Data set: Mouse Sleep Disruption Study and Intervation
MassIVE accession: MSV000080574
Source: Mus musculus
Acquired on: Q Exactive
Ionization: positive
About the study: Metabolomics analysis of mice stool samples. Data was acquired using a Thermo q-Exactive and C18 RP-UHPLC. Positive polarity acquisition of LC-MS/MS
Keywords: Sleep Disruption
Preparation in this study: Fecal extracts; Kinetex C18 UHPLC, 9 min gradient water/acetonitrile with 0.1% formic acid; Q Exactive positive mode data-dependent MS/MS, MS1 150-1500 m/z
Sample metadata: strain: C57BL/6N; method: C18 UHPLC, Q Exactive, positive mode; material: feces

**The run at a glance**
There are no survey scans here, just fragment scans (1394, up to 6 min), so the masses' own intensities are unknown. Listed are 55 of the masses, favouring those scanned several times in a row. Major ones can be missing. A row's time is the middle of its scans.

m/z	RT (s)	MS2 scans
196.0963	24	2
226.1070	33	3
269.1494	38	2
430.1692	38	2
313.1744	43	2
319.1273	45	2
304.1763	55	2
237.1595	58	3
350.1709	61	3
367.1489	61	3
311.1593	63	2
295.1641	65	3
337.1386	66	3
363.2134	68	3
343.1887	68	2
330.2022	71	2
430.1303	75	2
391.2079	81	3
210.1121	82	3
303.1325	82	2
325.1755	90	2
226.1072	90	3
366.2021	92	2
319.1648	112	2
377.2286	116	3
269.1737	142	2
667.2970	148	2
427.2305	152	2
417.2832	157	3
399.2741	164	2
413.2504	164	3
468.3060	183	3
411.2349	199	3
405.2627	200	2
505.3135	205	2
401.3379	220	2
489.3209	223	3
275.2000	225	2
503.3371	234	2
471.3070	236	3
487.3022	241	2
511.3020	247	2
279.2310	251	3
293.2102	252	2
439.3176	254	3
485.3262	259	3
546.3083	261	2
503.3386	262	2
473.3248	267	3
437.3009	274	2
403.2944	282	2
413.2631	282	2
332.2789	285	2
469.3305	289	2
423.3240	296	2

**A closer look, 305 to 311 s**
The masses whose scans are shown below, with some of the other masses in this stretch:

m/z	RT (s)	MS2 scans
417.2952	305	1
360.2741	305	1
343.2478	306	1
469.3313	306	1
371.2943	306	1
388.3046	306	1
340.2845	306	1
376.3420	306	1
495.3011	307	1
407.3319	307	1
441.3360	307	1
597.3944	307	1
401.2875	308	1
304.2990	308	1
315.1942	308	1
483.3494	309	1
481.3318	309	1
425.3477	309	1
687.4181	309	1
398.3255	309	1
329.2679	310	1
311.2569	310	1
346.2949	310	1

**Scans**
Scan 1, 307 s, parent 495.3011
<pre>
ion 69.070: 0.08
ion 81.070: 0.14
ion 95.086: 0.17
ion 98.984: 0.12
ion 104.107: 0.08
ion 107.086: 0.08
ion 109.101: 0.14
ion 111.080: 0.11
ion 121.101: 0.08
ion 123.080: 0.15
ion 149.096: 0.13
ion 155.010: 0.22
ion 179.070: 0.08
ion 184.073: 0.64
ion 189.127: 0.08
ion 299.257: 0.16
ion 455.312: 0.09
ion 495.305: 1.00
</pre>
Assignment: Low-mass fragments fit 109.101 C8H13+, 107.086 C8H11+, 104.107 C5H14NO+, 95.086 C7H11+, 81.070 C6H9+, 69.070 C5H9+. Formula: undetermined. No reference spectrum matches.

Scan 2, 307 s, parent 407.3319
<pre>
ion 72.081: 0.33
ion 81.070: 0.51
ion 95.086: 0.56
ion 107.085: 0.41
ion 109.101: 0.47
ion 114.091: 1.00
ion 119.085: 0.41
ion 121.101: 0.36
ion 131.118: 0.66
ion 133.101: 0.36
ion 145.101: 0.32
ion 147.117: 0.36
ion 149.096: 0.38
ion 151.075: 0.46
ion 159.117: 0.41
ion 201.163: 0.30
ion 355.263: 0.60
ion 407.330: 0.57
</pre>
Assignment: Best ion formula, uncertain: C29H43O+. Another ion of the same compound would help confirm this. Confidence 0.70.
Peak formulas, by exact mass: 81.070: C6H9+ | 95.086: C7H11+ | 107.085: C8H11+ | 109.101: C8H13+ | 119.085: C9H11+ | 133.101: C10H13+ | 145.101: C11H13+ | 147.117: C11H15+ | 149.096: C10H13O+ | 159.117: C12H15+ | 201.163: C15H21+ | 407.330: precursor

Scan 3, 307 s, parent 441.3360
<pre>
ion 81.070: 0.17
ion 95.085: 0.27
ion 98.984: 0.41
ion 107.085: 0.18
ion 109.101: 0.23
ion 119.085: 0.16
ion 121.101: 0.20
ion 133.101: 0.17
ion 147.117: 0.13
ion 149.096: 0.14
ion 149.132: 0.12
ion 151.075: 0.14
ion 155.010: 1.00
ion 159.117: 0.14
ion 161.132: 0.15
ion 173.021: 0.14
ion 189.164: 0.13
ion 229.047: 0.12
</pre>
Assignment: The ion is C29H45O3+. A better scan would help confirm this. Confidence 0.96.
Peak formulas, by exact mass: 81.070: C6H9+ | 95.085: C7H11+ | 107.085: C8H11+ | 109.101: C8H13+ | 119.085: C9H11+ | 133.101: C10H13+ | 147.117: C11H15+ | 149.096: C10H13O+ | 149.132: C11H17+ | 151.075: C9H11O2+ | 159.117: C12H15+ | 161.132: C12H17+ | 189.164: C14H21+

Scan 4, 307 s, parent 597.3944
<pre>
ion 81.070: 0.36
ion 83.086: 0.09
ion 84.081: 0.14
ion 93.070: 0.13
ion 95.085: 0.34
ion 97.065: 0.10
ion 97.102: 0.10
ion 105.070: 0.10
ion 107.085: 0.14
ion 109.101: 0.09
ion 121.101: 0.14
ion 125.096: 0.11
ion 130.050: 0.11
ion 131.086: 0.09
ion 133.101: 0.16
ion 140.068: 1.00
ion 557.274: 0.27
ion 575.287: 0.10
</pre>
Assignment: Low-mass fragments fit 133.101 C10H13+, 131.086 C10H11+, 130.050 C5H8NO3+, 109.101 C8H13+, 107.085 C8H11+, 105.070 C8H9+, 97.102 C7H13+, 95.085 C7H11+, 93.070 C7H9+, 84.081 C5H10N+, 83.086 C6H11+, 81.070 C6H9+. Formula: undetermined. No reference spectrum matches.

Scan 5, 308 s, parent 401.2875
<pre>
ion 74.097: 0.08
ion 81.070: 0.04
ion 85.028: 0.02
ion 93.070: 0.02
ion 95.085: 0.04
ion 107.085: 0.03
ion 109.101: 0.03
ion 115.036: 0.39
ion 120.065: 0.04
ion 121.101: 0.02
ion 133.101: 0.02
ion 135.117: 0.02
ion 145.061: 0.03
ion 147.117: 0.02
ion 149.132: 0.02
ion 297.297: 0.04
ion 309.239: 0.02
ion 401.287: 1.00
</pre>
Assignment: Best ion formula, uncertain: C20H42NaO6+. A better scan would help confirm this. Confidence 0.70.
Peak formulas, by exact mass: 81.070: C6H9+ | 85.028: C4H5O2+ | 93.070: C7H9+ | 95.085: C7H11+ | 107.085: C8H11+ | 109.101: C8H13+ | 115.036: C3H8NaO3+ | 133.101: C10H13+ | 135.117: C10H15+ | 147.117: C11H15+ | 149.132: C11H17+ | 309.239: C17H34NaO3+ (loss of C3H8O3) | 401.287: precursor

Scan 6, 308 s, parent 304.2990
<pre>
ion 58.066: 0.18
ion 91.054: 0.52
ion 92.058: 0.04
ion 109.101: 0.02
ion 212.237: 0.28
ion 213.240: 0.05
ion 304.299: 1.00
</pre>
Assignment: Likely Benzododecinium, CCCCCCCCCCCC[N+](C)(C)Cc1ccccc1 or a close isomer (C21H38N, [M]+). Confidence 0.81.
Peak formulas, by exact mass: 58.066: C3H8N+ | 91.054: C7H7+ | 109.101: C8H13+ | 212.237: C14H30N+ (loss of C7H8) | 304.299: precursor

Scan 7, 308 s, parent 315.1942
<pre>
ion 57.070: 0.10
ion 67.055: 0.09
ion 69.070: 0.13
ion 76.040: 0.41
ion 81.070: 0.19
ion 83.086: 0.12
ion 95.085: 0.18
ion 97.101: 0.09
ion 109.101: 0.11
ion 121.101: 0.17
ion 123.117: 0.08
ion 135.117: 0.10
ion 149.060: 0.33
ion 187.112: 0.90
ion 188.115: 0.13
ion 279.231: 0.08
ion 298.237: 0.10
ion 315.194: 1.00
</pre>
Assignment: Tentatively CC(C)c1ccc2c(c1)C(=O)CC1C(C)(C(=O)O)CCCC21C or a related isomer (C20H26O3, [M+H]+). Confidence 0.50.
Peak formulas, by exact mass: 57.070: C4H9+ | 67.055: C5H7+ | 69.070: C5H9+ | 81.070: C6H9+ | 83.086: C6H11+ | 95.085: C7H11+ | 97.101: C7H13+ | 109.101: C8H13+ | 123.117: C9H15+ | 135.117: C10H15+ | 149.060: C9H9O2+ | 187.112: C13H15O+ | 315.194: precursor
Candidates for C20H26O3 [M+H]+, with the chance of each: CC(C)c1ccc2c(c1)C(=O)CC1C(C)(C(=O)O)CCCC21C, p=15% | CC(C)c1ccc2c(c1)C(=O)CC1C(C)(OC=O)CCCC21C, p=5% | something else, p=80%

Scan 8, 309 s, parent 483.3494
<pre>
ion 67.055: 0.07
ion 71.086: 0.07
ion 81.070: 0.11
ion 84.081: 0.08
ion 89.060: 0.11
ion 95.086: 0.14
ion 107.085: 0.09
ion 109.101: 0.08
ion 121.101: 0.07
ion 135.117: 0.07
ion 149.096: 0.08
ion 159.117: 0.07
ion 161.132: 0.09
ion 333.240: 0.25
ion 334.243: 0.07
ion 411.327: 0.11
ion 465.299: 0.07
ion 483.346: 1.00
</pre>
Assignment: Low-mass fragments fit 161.132 C12H17+, 159.117 C12H15+, 135.117 C10H15+, 109.101 C8H13+, 107.085 C8H11+, 95.086 C7H11+, 89.060 C4H9O2+, 84.081 C5H10N+, 81.070 C6H9+, 71.086 C5H11+, 67.055 C5H7+. Possible markers: 89.060 (polyethylene glycol unit), 84.081 (lysine or pipecolate immonium). Formula: undetermined. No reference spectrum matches.

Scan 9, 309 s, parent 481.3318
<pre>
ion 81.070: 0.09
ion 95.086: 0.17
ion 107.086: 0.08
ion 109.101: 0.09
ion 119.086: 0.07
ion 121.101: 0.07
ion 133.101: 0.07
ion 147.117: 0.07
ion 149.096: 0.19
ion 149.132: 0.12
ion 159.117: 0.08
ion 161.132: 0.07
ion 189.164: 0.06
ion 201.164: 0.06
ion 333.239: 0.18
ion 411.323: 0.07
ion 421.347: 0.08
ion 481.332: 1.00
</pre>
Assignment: Low-mass fragments fit 161.132 C12H17+, 159.117 C12H15+, 149.132 C11H17+, 147.117 C11H15+, 133.101 C10H13+, 119.086 C9H11+, 109.101 C8H13+, 107.086 C8H11+, 95.086 C7H11+, 81.070 C6H9+. Formula: undetermined. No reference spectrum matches.

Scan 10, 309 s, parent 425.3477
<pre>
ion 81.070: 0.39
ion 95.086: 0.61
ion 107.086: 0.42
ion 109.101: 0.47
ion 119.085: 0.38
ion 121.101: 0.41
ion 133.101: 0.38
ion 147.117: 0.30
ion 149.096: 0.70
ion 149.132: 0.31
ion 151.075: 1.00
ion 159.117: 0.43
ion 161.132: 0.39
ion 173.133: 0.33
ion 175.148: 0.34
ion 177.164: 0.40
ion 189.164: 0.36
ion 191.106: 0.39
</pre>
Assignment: Formula candidates: C23H45N4O3+ 0.82. Top candidate: [M+H]+ of C23H44N4O3. Assuming C23H45N4O3+: peaks explained: 191.106 C12H15O2+, 189.164 C14H21+, 177.164 C13H21+, 175.148 C13H19+, 173.133 C13H17+, 161.132 C12H17+, 159.117 C12H15+, 151.075 C9H11O2+, 149.132 C11H17+, 149.096 C10H13O+, 147.117 C11H15+, 133.101 C10H13+, 119.085 C9H11+, 109.101 C8H13+, 107.086 C8H11+, 95.086 C7H11+, 81.070 C6H9+. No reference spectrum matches. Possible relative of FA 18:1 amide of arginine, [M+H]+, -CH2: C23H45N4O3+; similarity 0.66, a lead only.

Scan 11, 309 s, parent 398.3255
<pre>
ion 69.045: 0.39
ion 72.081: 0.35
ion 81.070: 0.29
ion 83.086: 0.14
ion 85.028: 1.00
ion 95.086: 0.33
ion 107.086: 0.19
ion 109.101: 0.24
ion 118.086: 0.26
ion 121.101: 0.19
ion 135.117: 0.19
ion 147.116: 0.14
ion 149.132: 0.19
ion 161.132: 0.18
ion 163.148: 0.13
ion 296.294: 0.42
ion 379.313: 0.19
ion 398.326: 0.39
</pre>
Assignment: Best ion formula, uncertain: C23H44NO4+. Confidence 0.86.
Peak formulas, by exact mass: 72.081: C4H10N+ | 81.070: C6H9+ | 83.086: C6H11+ | 85.028: C4H5O2+ | 95.086: C7H11+ | 107.086: C8H11+ | 109.101: C8H13+ | 118.086: C5H12NO2+ | 135.117: C10H15+ | 147.116: C11H15+ | 149.132: C11H17+ | 161.132: C12H17+ | 163.148: C12H19+ | 296.294: C19H38NO+ | 398.326: precursor

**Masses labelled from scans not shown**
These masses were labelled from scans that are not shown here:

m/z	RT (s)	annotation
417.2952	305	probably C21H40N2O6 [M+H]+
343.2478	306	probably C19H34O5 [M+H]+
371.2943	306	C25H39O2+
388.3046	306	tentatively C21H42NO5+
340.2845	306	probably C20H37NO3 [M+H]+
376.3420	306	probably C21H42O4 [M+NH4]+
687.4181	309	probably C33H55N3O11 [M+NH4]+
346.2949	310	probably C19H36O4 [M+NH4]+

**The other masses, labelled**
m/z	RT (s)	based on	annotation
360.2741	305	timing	probably [M+NH4]+ of the molecule that gives 343.2478 (C19H34O5)
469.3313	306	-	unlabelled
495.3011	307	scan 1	unlabelled
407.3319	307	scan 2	tentatively C29H43O+
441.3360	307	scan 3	probably C29H45O3+
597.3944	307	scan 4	unlabelled
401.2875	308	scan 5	tentatively C20H42NaO6+
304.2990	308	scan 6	likely Benzododecinium or an isomer, C21H38N [M]+, usually a lab contaminant
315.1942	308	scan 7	tentatively CC(C)c1ccc2c(c1)C(=O)CC1C(C)(C(=O)O)CCCC21C or an isomer, C20H26O3 [M+H]+
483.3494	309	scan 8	unlabelled
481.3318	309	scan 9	unlabelled
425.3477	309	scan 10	unlabelled
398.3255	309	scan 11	tentatively C23H44NO4+
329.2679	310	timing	probably [M+H]+ of the molecule that gives 346.2949 (C19H36O4)
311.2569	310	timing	probably [M+H-H2O]+ of the molecule that gives 346.2949 (C19H36O4)

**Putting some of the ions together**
- At 306 s, 2 masses probably come from one molecule, C19H34O5: 343.2478 [M+H]+ and 360.2741 [M+NH4]+.
- At 310 s, 3 masses probably come from one molecule, C19H36O4: 346.2949 [M+NH4]+, 329.2679 [M+H]+ and 311.2569 [M+H-H2O]+.